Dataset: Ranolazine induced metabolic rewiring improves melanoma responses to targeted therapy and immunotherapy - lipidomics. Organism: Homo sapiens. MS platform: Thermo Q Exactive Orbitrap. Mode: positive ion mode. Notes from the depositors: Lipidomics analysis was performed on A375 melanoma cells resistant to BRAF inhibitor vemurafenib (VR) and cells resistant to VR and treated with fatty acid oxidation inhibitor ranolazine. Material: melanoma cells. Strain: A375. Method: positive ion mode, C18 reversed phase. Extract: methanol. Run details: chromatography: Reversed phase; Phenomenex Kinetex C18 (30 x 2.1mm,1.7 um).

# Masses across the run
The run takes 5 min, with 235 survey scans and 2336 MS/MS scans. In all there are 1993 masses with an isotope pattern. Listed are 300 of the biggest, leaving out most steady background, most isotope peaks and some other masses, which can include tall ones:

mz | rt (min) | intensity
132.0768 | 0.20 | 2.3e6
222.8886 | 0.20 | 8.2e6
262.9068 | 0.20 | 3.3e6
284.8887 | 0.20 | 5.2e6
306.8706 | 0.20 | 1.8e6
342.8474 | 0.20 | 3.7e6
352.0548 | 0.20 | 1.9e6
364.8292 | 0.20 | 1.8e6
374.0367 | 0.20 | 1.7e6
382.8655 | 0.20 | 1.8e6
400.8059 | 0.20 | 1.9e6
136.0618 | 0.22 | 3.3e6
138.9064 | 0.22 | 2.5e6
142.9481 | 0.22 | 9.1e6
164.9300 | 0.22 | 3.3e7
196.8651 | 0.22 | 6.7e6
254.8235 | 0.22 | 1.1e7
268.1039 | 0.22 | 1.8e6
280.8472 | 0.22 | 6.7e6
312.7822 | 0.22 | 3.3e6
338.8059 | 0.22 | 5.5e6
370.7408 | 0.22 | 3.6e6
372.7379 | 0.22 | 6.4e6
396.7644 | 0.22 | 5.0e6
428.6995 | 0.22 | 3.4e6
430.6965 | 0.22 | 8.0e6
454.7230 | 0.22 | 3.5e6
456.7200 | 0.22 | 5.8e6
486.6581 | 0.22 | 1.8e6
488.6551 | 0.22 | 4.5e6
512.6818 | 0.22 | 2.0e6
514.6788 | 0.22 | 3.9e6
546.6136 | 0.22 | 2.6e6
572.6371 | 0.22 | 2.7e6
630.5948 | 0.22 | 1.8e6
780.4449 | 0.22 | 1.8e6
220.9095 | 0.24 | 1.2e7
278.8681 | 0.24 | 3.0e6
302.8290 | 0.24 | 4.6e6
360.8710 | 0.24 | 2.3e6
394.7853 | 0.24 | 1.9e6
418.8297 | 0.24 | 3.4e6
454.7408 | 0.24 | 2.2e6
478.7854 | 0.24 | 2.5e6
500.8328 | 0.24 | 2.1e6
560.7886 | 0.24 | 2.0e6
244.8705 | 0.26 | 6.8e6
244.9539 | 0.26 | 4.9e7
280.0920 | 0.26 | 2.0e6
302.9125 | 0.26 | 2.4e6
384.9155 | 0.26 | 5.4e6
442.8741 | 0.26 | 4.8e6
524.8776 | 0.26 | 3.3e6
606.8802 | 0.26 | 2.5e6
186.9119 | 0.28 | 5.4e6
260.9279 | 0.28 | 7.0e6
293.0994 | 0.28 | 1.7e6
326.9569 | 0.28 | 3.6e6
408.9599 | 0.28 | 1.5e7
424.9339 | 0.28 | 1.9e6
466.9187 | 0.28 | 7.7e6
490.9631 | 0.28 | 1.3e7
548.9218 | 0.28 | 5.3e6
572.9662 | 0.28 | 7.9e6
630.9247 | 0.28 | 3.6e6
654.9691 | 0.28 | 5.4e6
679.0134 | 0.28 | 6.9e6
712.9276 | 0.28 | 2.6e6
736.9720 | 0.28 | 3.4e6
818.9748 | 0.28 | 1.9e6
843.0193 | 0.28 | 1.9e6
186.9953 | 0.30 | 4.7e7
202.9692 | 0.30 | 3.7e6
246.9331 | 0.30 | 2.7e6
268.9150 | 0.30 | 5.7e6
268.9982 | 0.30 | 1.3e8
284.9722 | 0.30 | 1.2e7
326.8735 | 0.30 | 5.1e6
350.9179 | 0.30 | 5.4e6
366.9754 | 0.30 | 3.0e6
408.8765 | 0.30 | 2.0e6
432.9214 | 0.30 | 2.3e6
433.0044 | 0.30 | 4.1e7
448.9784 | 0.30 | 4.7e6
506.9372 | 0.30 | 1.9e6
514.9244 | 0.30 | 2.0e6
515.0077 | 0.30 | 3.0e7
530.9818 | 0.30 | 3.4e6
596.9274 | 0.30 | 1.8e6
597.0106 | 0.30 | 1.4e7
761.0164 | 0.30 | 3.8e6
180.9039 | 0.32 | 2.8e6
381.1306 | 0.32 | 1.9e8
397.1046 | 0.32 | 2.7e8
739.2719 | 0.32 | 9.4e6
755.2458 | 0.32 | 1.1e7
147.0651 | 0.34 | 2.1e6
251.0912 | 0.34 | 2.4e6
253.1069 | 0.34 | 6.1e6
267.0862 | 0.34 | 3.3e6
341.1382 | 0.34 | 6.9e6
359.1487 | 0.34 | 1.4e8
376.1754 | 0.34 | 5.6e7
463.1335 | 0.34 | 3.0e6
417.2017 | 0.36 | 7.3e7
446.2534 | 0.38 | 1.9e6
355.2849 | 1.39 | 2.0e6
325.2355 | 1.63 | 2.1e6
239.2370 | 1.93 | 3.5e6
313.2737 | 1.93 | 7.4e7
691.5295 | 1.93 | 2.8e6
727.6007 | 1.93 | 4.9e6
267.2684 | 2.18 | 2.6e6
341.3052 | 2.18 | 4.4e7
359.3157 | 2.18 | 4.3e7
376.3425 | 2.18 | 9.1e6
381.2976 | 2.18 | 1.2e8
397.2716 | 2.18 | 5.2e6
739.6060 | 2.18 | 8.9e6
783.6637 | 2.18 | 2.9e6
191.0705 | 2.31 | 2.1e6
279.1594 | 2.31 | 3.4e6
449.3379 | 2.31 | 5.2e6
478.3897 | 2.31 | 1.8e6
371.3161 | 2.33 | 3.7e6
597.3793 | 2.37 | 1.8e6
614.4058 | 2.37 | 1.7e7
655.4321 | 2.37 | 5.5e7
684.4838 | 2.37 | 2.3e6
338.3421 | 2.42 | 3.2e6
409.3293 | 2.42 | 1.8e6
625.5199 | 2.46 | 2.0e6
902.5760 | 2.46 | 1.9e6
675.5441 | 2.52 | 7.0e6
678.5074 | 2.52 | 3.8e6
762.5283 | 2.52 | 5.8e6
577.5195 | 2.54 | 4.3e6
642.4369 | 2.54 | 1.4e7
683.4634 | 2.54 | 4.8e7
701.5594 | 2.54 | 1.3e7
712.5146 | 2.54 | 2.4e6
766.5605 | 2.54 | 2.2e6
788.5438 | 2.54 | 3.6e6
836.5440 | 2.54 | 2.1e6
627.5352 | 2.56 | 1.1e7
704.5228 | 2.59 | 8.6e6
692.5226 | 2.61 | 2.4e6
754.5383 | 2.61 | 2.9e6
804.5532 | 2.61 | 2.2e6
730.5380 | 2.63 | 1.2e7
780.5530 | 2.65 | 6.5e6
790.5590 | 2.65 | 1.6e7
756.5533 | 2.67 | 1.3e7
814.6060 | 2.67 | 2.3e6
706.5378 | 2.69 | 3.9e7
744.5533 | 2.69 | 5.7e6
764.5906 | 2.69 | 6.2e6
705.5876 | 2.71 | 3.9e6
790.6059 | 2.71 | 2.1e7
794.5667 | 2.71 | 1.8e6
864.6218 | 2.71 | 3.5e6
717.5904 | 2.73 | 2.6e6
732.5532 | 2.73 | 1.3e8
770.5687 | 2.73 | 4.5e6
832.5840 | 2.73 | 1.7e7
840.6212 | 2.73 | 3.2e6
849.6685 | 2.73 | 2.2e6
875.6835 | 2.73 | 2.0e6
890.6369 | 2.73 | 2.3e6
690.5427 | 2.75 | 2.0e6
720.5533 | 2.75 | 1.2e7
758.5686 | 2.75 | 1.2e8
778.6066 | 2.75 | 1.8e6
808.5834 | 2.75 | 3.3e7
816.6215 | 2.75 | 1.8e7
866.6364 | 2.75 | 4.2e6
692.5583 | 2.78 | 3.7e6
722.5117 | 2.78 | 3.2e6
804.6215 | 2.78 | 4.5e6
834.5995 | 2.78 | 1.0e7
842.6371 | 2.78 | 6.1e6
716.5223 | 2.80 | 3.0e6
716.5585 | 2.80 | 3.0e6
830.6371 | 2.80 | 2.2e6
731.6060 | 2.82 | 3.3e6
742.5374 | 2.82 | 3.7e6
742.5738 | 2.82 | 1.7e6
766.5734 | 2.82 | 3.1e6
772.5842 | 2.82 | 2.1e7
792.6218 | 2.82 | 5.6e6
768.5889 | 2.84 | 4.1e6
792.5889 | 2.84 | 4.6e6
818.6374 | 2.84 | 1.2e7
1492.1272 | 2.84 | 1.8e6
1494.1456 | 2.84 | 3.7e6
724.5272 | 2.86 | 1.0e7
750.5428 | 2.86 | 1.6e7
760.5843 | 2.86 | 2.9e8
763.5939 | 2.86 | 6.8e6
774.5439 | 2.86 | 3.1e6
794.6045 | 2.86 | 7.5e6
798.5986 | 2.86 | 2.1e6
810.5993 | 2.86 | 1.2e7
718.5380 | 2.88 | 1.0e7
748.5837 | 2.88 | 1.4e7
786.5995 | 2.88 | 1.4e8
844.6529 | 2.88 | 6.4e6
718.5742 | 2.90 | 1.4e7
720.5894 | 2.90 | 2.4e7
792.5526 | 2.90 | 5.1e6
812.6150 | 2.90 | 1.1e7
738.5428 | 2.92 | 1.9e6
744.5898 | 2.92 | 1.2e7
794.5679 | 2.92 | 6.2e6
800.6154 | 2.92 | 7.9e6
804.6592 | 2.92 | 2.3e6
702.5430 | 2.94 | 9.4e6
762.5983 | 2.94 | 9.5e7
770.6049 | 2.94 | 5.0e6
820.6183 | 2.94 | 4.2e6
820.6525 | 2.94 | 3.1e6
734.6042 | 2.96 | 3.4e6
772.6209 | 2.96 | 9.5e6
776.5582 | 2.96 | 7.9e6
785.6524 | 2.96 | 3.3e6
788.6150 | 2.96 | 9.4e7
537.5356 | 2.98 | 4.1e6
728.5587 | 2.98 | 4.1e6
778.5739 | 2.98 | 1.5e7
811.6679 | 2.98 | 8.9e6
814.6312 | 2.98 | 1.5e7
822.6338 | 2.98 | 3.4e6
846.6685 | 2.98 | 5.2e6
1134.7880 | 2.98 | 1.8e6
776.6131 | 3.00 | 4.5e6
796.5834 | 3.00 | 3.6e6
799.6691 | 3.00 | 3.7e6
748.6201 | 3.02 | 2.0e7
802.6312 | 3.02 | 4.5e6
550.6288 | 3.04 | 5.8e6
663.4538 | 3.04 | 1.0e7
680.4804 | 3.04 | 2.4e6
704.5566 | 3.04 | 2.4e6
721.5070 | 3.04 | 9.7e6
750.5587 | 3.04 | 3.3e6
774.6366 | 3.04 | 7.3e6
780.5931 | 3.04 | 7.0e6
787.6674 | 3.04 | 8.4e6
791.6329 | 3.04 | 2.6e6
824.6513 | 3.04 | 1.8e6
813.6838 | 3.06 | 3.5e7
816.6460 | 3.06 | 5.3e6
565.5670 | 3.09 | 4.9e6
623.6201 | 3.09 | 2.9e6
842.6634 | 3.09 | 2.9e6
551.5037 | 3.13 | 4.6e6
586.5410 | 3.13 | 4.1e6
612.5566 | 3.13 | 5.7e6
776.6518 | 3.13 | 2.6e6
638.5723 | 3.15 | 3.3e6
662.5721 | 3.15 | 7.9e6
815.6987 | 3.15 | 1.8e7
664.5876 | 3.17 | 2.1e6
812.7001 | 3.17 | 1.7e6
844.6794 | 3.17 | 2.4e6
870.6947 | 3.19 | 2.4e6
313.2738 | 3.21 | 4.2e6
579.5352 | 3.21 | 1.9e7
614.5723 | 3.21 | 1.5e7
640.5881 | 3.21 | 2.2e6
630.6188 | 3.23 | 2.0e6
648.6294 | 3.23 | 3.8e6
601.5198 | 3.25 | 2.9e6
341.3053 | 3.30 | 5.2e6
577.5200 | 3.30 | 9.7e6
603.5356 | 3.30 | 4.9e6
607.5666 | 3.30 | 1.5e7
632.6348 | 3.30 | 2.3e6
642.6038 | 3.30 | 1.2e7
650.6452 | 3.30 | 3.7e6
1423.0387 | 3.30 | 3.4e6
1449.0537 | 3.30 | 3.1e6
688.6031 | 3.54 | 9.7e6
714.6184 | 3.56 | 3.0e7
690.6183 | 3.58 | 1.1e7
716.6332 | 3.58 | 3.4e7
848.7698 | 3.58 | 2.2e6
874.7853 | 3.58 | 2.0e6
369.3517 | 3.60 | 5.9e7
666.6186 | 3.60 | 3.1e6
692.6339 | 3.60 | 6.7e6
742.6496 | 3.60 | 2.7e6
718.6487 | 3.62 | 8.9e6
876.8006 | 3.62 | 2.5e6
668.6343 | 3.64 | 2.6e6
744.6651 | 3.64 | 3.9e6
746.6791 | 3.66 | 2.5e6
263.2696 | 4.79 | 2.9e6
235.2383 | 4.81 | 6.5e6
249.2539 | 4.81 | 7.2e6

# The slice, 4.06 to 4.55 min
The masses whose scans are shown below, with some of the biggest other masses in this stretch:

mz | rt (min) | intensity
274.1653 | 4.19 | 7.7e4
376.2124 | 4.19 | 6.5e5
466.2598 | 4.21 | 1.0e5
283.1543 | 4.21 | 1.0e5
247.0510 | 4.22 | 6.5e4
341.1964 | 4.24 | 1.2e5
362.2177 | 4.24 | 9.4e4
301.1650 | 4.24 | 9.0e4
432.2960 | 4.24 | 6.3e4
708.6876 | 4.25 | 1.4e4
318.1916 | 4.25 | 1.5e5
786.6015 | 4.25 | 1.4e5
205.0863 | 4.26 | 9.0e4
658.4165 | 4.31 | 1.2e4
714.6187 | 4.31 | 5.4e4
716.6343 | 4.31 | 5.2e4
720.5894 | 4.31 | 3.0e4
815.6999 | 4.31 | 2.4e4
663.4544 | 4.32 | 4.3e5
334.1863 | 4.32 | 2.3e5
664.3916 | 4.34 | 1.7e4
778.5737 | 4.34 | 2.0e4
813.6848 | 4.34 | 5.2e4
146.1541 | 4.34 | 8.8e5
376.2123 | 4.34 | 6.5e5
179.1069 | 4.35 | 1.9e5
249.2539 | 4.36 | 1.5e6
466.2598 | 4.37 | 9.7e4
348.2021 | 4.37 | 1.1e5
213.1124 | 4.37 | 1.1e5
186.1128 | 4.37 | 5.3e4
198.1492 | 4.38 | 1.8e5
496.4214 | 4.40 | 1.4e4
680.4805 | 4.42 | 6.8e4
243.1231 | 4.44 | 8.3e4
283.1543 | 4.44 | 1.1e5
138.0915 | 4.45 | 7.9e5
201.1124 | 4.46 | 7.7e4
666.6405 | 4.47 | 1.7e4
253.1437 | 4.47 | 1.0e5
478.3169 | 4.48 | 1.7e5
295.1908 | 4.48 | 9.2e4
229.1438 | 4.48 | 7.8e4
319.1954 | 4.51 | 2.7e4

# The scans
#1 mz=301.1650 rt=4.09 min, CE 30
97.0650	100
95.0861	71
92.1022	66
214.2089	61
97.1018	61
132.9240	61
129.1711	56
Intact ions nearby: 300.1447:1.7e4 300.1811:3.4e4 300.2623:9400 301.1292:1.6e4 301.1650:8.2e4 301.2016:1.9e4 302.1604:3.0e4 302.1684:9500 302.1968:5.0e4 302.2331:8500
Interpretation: Ion formula probably C15H25O6+. Another ion of the same compound would help confirm this. Much of the strong signal is not assigned to this ion.

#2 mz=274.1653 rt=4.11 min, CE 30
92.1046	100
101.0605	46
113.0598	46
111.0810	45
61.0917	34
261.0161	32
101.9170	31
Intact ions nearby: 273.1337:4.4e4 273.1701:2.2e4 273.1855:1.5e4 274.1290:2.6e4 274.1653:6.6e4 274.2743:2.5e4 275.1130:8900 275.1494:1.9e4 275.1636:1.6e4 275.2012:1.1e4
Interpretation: Ion formula probably C13H24NO5+. This scan alone may not settle the call. The spectrum may be mixed.

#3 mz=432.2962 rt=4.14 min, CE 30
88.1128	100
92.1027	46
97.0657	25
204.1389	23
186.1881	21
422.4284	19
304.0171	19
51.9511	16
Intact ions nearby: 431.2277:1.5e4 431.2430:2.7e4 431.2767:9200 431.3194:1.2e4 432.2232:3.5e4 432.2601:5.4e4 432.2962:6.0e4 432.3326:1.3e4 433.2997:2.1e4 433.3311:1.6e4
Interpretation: By mass alone: 97.0657 C6H9O+, 88.1128 C5H14N+. The spectrum may be mixed.

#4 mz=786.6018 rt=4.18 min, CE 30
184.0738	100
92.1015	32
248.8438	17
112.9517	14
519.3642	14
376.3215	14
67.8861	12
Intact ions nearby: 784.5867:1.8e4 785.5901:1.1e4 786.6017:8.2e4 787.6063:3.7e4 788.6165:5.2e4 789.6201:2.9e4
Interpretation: [M+H]+ of PC 36:2, C44H84NO8P (rule-based lipid annotation). Only the total of carbons and double bonds is known.
Assigned peaks: 184.0738 C5H15NO4P+

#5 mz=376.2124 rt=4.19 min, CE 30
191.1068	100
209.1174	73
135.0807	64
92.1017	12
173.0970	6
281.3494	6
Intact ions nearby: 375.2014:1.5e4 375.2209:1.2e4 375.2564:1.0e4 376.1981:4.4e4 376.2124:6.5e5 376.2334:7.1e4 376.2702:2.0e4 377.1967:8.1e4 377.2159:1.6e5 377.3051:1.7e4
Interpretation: [M+NH4]+ of C21H26O5, probably Bisphenol A (2,3-dihydroxypropyl) glycidyl ether, CC(C)(c1ccc(OCC(O)CO)cc1)c1ccc(OCC2CO2)cc1.
Structure candidates for C21H26O5 [M+NH4]+, most likely first: 0.88 Bisphenol A (2,3-dihydroxypropyl) glycidyl ether, CC(C)(c1ccc(OCC(O)CO)cc1)c1ccc(OCC2CO2)cc1; 0.12 other
Assigned peaks: 135.0807 C9H11O+; 173.0970 C12H13O+; 191.1068 C12H15O2+ (*C(C)(C)c1ccc(OCC2CO2)cc1)

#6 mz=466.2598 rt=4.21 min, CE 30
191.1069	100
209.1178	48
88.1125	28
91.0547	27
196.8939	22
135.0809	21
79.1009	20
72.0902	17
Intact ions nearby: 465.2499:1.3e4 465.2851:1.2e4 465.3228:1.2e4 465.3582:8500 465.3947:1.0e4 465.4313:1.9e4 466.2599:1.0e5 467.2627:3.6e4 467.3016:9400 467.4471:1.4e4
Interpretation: The ion is C28H36NO5+.
Assigned peaks: 91.0547 C7H7+; 135.0809 C9H11O+; 191.1069 C12H15O2+; 209.1178 C12H17O3+

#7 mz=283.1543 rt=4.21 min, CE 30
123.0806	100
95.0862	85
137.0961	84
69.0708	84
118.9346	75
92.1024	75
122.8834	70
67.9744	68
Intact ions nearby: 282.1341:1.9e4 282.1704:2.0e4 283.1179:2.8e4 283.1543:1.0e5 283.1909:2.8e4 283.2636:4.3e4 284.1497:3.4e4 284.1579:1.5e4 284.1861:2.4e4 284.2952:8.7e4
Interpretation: Ion formula probably C15H23O5+. The spectrum may be mixed.
Structure candidates for C15H22O5 [M+H]+, most likely first: 0.20 COC(=O)C(CCC1(C)C(=O)C=CCC1C)C(=O)OC; 0.80 other
Assigned peaks: 69.0708 C5H9+; 95.0862 C7H11+; 123.0806 C8H11O+; 137.0961 C9H13O+

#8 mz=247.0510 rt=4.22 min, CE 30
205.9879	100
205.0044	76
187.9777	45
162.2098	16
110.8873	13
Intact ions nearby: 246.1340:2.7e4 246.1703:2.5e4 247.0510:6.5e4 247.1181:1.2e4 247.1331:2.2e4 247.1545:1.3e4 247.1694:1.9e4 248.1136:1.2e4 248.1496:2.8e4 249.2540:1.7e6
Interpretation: Likely inorganic or metal-containing ion. The spectrum may be mixed.

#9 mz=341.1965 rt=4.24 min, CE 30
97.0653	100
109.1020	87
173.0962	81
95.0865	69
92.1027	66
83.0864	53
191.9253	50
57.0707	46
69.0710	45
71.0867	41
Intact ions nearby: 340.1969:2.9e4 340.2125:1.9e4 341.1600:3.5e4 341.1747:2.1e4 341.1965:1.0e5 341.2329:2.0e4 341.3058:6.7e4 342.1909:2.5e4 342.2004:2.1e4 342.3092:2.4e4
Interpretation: Ion formula probably C18H29O6+. This spectrum alone may not be enough to confirm it. The spectrum may be mixed.
Assigned peaks: 57.0707 C4H9+; 69.0710 C5H9+; 71.0867 C5H11+; 83.0864 C6H11+; 95.0865 C7H11+; 97.0653 C6H9O+; 109.1020 C8H13+; 173.0962 C12H13O+

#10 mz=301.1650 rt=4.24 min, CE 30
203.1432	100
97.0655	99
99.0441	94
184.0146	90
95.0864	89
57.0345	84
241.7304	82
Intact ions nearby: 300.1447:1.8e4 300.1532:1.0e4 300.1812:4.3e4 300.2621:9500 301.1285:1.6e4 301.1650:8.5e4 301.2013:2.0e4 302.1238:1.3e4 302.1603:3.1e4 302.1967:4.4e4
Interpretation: Ion formula probably C15H25O6+. Another ion of the same compound would help confirm this.
Assigned peaks: 57.0345 C3H5O+; 95.0864 C7H11+; 97.0655 C6H9O+; 99.0441 C5H7O2+

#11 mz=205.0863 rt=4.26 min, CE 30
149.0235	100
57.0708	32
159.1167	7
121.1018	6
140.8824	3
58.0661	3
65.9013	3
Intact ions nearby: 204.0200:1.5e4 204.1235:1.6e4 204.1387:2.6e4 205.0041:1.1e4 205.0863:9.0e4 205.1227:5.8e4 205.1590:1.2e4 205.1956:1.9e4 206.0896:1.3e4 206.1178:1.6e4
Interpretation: [M+H-H2O]+ of C12H14O4; a weak lead is Monobutyl phthalate, CCCCOC(=O)c1ccccc1C(=O)O or something close to it. Likely class: Benzene and substituted derivatives. The spectrum may be mixed.
Structure candidates for C12H14O4 [M+H-H2O]+, most likely first: 0.48 Monobutyl phthalate, CCCCOC(=O)c1ccccc1C(=O)O; 0.52 other
Assigned peaks: 57.0708 C4H9+; 121.1018 C9H13+ loss of C3O3; 149.0235 C8H5O3+ loss of C4H8

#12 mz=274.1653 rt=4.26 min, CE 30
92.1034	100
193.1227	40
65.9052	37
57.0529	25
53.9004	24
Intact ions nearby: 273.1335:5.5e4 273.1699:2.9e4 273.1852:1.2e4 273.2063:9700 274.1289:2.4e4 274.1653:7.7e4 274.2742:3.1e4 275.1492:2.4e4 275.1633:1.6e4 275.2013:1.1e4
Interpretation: The ion is C13H24NO5+. This scan alone may not settle the call. Much of the strong signal is not assigned to this ion. The spectrum may be mixed.

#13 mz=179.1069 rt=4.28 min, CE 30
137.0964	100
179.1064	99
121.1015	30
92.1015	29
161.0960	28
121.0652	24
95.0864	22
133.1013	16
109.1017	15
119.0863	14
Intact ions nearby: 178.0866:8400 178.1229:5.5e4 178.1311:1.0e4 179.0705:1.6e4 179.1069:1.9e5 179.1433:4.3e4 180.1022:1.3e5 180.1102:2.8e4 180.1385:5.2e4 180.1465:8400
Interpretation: The ion is C11H15O2+.
Assigned peaks: 95.0864 C7H11+ loss of C4H4O2; 109.1017 C8H13+ loss of C3H2O2; 119.0863 C9H11+ loss of C2H4O2; 121.0652 C8H9O+ loss of C3H6O; 121.1015 C9H13+ loss of C2H2O2; 133.1013 C10H13+ loss of CH2O2; 137.0964 C9H13O+ loss of C2H2O; 161.0960 C11H13O+ loss of H2O; 179.1064 C11H15O2+ (precursor)

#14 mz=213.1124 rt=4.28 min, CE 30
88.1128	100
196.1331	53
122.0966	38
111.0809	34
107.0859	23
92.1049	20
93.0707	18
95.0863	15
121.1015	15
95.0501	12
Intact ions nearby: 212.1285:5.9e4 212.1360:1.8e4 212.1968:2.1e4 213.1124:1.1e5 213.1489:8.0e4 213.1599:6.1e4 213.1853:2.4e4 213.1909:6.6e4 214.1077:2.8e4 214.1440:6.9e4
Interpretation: Ion formula probably C11H17O4+. This spectrum alone may not be enough to confirm it. Much of the strong signal is not assigned to this ion. The spectrum may be mixed.

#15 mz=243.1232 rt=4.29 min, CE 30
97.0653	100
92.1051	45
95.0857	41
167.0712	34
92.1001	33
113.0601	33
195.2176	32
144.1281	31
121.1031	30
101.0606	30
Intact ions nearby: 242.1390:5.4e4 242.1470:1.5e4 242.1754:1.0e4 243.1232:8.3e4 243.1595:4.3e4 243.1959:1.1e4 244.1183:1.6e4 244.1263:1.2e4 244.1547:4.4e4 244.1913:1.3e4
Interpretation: Mass differences fit C6H10O4 to 97.0653. By mass alone: 113.0601 C6H9O2+, 101.0606 C5H9O2+, 97.0653 C6H9O+, 95.0857 C7H11+. The spectrum may be mixed.

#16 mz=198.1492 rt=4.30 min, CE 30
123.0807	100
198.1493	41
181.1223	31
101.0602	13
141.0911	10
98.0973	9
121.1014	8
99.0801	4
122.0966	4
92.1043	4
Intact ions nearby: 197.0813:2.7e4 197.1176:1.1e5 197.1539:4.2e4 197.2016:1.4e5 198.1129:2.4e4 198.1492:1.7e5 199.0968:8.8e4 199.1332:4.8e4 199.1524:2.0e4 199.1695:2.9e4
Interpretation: The ion is C11H20NO2+.
Assigned peaks: 98.0973 C6H12N+; 99.0801 C6H11O+ loss of C5H9NO; 101.0602 C5H9O2+ loss of C6H11N; 121.1014 C9H13+ loss of C2H7NO2; 122.0966 C8H12N+ loss of C3H8O2; 123.0807 C8H11O+ loss of C3H9NO; 141.0911 C8H13O2+ loss of C3H7N; 198.1493 C11H20NO2+ (precursor)

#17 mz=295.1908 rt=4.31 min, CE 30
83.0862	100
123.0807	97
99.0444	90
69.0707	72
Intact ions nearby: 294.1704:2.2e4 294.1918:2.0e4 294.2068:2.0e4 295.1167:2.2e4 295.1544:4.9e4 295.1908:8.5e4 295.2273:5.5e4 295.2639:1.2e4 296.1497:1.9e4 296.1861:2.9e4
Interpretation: Ion formula probably C17H27O4+. The spectrum may be mixed.
Assigned peaks: 69.0707 C5H9+; 83.0862 C6H11+; 99.0444 C5H7O2+; 123.0807 C8H11O+

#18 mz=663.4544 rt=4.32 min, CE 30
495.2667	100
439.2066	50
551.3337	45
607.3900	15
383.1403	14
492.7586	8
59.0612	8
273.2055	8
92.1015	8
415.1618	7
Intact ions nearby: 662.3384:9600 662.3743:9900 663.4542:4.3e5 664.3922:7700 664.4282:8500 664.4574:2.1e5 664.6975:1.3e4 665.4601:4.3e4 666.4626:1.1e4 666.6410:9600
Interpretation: C42H63O4P, seen as [M+H]+. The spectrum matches Tris(2,4-di-tert-butylphenyl)phosphate, CC(C)(C)c1ccc(OP(=O)(Oc2ccc(C(C)(C)C)cc2C(C)(C)C)Oc2ccc(C(C)(C)C)cc2C(C)(C)C)c(C(C)(C)C)c1 (MSI level 2).
Assigned peaks: 439.2066 C26H32O4P+; 551.3337 C34H48O4P+

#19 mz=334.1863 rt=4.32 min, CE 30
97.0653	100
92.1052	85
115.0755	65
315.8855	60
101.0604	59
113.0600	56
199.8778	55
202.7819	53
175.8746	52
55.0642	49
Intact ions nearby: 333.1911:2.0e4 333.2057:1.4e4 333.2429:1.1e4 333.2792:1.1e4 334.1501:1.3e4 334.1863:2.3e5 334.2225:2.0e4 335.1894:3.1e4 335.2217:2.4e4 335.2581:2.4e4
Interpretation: Ion formula probably C15H28NO7+. This scan alone may not settle the call. Much of the strong signal is not assigned to this ion.

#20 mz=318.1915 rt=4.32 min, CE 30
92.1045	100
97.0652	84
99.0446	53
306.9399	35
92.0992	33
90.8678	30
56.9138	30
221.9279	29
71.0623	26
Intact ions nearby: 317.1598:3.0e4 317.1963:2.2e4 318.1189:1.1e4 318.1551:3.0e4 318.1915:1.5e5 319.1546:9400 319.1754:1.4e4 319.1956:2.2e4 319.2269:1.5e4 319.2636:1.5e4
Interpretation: Ion formula probably C15H28NO6+. This scan alone may not settle the call. Much of the strong signal is not assigned to this ion.

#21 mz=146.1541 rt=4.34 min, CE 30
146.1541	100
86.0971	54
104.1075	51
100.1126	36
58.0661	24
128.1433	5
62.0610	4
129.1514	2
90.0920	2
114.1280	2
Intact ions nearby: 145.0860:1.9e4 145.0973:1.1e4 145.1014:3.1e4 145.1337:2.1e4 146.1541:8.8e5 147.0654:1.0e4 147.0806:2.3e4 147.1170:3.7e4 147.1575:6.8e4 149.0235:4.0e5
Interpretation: C8H20NO+; most likely C8H19NO as [M+H]+. No structure assigned.
Structure candidates for C8H19NO [M+H]+, most likely first: 0.31 N-ethyl-N-propylpropan-1-amine oxide, CCC[N+]([O-])(CC)CCC; 0.06 CCCC[N+](C)([O-])CCC (in silico); 0.63 other
Assigned peaks: 58.0661 C3H8N+ loss of C5H12O; 62.0610 C2H8NO+ loss of C6H12; 86.0971 C5H12N+ loss of C3H8O; 100.1126 C6H14N+ loss of C2H6O; 104.1075 C5H14NO+ loss of C3H6; 128.1433 C8H18N+ loss of H2O; 146.1541 C8H20NO+ (precursor)

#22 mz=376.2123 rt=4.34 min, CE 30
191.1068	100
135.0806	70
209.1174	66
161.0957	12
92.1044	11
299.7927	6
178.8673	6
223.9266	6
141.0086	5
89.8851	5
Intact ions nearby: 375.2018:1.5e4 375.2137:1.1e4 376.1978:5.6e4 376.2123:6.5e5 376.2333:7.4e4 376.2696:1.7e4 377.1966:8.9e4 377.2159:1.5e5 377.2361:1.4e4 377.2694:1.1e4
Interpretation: The ion is C21H30NO5+. Another ion of the same compound would help confirm this.
Assigned peaks: 135.0806 C9H11O+; 191.1068 C12H15O2+; 209.1174 C12H17O3+

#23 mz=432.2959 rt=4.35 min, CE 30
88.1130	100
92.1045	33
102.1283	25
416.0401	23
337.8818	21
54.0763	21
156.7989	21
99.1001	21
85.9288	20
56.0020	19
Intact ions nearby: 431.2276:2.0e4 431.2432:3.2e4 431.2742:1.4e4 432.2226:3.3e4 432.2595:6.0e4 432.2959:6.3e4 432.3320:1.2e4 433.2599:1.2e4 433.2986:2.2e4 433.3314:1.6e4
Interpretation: By mass alone: 102.1283 C6H16N+, 88.1130 C5H14N+. The spectrum may be mixed.

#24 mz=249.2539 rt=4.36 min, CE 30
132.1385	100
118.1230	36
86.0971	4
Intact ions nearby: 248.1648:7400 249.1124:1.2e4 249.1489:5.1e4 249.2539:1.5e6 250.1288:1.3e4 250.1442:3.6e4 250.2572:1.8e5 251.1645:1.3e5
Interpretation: By mass alone: 132.1385 C7H18NO+, 118.1230 C6H16NO+.

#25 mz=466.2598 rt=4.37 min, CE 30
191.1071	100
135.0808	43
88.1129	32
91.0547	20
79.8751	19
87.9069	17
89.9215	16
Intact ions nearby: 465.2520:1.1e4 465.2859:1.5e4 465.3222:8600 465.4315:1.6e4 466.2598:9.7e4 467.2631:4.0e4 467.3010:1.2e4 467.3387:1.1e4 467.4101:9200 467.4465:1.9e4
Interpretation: The ion is C28H36NO5+. Likely class: Benzene and substituted derivatives. This scan alone may not settle the call.
Assigned peaks: 91.0547 C7H7+; 135.0808 C9H11O+; 191.1071 C12H15O2+

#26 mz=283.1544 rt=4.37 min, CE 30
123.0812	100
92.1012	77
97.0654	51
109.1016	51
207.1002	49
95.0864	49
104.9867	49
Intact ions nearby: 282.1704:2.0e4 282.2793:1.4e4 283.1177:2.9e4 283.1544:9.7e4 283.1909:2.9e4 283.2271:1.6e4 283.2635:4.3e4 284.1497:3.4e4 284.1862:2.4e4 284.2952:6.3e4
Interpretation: Ion formula probably C15H23O5+. The spectrum may be mixed.
Assigned peaks: 95.0864 C7H11+; 97.0654 C6H9O+; 109.1016 C8H13+; 123.0812 C8H11O+

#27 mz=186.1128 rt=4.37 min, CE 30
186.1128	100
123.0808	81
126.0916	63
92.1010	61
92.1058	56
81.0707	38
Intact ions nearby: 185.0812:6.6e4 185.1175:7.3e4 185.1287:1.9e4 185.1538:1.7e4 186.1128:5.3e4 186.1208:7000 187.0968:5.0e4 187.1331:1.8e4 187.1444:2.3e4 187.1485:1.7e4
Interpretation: Ion formula probably C9H16NO3+. This scan alone may not settle the call.
Assigned peaks: 81.0707 C6H9+; 123.0808 C8H11O+ loss of CH5NO2; 126.0916 C7H12NO+ loss of C2H4O2; 186.1128 C9H16NO3+ (precursor)

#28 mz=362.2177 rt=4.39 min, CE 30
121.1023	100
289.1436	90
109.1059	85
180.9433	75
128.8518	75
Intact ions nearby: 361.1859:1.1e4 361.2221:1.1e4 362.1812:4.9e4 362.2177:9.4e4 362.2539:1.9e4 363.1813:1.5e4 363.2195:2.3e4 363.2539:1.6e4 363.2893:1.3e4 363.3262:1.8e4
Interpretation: Ion formula probably C17H32NO7+. This scan alone may not settle the call. Much of the strong signal is not assigned to this ion. The spectrum may be mixed.

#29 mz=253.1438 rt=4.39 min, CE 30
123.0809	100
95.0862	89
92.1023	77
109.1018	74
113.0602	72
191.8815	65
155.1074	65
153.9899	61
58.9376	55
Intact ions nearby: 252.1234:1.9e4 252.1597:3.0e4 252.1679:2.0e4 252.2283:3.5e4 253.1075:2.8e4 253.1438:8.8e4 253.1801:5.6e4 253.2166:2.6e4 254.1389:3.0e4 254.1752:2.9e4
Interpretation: Ion formula probably C14H21O4+. The spectrum may be mixed.
Structure candidates for C14H20O4 [M+H]+, most likely first: 0.12 CC1=CCC(C(=O)OC2C(=O)OCC2(C)C)CC1; 0.88 other
Assigned peaks: 95.0862 C7H11+; 109.1018 C8H13+; 113.0602 C6H9O2+; 123.0809 C8H11O+; 155.1074 C9H15O2+ loss of C5H6O2

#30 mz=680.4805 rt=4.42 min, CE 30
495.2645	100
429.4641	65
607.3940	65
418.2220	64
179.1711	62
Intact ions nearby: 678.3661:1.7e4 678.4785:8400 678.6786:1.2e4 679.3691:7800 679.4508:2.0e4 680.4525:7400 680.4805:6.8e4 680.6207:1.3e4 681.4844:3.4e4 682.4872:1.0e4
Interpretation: The ion is C42H67NO4P+. Another ion of the same compound would help confirm this.

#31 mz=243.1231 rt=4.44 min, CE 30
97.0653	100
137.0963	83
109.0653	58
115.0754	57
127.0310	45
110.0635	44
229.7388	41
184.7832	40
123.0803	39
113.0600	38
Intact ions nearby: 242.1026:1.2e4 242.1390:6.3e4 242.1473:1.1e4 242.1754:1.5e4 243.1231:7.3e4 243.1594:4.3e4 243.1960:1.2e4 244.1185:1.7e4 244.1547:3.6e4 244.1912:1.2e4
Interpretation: Ion formula probably C12H19O5+. This spectrum alone may not be enough to confirm it. The spectrum may be mixed.
Assigned peaks: 97.0653 C6H9O+; 109.0653 C7H9O+; 113.0600 C6H9O2+; 115.0754 C6H11O2+; 123.0803 C8H11O+; 137.0963 C9H13O+

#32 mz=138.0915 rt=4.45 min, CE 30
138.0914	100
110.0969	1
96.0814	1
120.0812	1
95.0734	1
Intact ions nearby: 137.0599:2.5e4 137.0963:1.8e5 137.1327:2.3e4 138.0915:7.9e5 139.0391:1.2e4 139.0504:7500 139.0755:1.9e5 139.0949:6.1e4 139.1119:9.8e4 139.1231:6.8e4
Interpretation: C8H12NO+; most likely C8H11NO as [M+H]+. No structure assigned.
Assigned peaks: 96.0814 C6H10N+ loss of C2H2O; 110.0969 C7H12N+ loss of CO; 120.0812 C8H10N+ loss of H2O; 138.0914 C8H12NO+ (precursor)

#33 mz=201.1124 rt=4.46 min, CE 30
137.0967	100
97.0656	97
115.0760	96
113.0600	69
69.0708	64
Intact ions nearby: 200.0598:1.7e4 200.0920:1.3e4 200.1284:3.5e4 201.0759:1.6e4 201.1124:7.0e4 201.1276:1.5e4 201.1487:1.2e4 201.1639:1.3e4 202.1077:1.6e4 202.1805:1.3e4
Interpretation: Ion formula probably C10H17O4+. The spectrum may be mixed.
Assigned peaks: 69.0708 C5H9+; 97.0656 C6H9O+; 113.0600 C6H9O2+ loss of C4H8O2; 115.0760 C6H11O2+ loss of C4H6O2; 137.0967 C9H13O+ loss of CH2O2 + H2O

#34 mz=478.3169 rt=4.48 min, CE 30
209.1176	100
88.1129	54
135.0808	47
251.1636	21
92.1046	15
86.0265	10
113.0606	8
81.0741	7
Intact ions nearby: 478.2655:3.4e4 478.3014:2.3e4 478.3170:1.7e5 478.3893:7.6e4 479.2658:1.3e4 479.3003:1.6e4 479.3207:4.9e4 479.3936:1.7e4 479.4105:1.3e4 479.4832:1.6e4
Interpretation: Ion formula probably C27H44NO6+. Likely class: Benzene and substituted derivatives. The spectrum may be mixed.
Assigned peaks: 113.0606 C6H9O2+; 135.0808 C9H11O+; 209.1176 C12H17O3+

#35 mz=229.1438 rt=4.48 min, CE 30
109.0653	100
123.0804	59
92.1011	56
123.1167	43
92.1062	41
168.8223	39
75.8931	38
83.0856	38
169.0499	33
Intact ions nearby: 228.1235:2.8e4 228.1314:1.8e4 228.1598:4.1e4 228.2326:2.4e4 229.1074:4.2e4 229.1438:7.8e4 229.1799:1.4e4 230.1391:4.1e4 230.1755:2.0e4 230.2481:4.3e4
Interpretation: Ion formula probably C12H21O4+. The spectrum may be mixed.
Assigned peaks: 83.0856 C6H11+; 109.0653 C7H9O+; 123.0804 C8H11O+; 123.1167 C9H15+

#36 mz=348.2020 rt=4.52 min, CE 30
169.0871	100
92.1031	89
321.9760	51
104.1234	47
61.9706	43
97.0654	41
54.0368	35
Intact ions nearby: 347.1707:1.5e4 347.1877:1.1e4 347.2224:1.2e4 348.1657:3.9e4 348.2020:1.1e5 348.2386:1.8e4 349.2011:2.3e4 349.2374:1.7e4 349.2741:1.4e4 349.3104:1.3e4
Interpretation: Ion formula probably C16H30NO7+. Much of the strong signal is not assigned to this ion.

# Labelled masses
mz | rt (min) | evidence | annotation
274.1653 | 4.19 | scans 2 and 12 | tentatively C13H24NO5+ (the spectrum may be mixed)
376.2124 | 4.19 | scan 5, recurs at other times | likely Bisphenol A (2,3-dihydroxypropyl) glycidyl ether, C21H26O5 [M+NH4]+, usually a lab contaminant (perhaps background, or a peak's tail)
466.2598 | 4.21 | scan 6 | C28H36NO5+
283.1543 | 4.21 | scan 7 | tentatively C15H23O5+ (the spectrum may be mixed)
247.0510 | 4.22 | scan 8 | probably an inorganic or metal-containing ion
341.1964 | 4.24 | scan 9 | tentatively C18H29O6+ (the spectrum may be mixed)
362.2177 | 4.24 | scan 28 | tentatively C17H32NO7+ (the spectrum may be mixed)
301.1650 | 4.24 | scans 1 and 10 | tentatively C15H25O6+ (the spectrum may be mixed)
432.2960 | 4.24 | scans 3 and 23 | not assigned
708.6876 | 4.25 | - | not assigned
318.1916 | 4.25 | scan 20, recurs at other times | tentatively C15H28NO6+ (the spectrum may be mixed) (perhaps background, or a peak's tail)
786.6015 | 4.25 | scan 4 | PC 36:2, C44H84NO8P [M+H]+
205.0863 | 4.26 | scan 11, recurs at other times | tentatively Monobutyl phthalate or an isomer, C12H14O4 [M+H-H2O]+ (the spectrum may be mixed), usually a lab contaminant (perhaps background, or a peak's tail)
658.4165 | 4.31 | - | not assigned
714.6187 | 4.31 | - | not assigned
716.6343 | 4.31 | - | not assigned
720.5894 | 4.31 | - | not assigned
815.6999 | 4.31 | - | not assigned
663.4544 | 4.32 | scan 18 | putatively Tris(2,4-di-tert-butylphenyl)phosphate, C42H63O4P [M+H]+, usually a lab contaminant
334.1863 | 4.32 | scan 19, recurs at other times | tentatively C15H28NO7+ (the spectrum may be mixed) (perhaps background, or a peak's tail)
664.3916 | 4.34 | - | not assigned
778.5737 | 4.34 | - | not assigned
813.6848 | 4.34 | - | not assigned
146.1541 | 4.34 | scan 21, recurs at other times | probably C8H19NO [M+H]+ (perhaps background, or a peak's tail)
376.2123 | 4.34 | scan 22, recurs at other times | probably C21H30NO5+ (perhaps background, or a peak's tail)
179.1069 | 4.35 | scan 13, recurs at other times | C11H15O2+ (perhaps background, or a peak's tail)
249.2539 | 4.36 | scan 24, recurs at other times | not assigned (perhaps background, or a peak's tail)
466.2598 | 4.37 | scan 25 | probably C28H36NO5+
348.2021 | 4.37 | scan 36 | tentatively C16H30NO7+ (the spectrum may be mixed)
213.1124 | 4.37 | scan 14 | tentatively C11H17O4+ (the spectrum may be mixed)
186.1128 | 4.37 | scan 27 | tentatively C9H16NO3+
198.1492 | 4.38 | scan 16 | C11H20NO2+
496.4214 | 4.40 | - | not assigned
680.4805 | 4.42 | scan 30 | probably C42H67NO4P+
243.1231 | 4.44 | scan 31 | tentatively C12H19O5+ (the spectrum may be mixed)
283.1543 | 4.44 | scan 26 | tentatively C15H23O5+ (the spectrum may be mixed)
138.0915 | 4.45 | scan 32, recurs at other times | probably C8H11NO [M+H]+ (perhaps background, or a peak's tail)
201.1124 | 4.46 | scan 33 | tentatively C10H17O4+ (the spectrum may be mixed)
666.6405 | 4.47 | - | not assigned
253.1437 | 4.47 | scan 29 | tentatively C14H21O4+ (the spectrum may be mixed)
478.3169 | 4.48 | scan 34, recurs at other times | tentatively C27H44NO6+ (the spectrum may be mixed) (perhaps background, or a peak's tail)
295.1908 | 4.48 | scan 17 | tentatively C17H27O4+ (the spectrum may be mixed)
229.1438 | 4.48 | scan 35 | tentatively C12H21O4+ (the spectrum may be mixed)
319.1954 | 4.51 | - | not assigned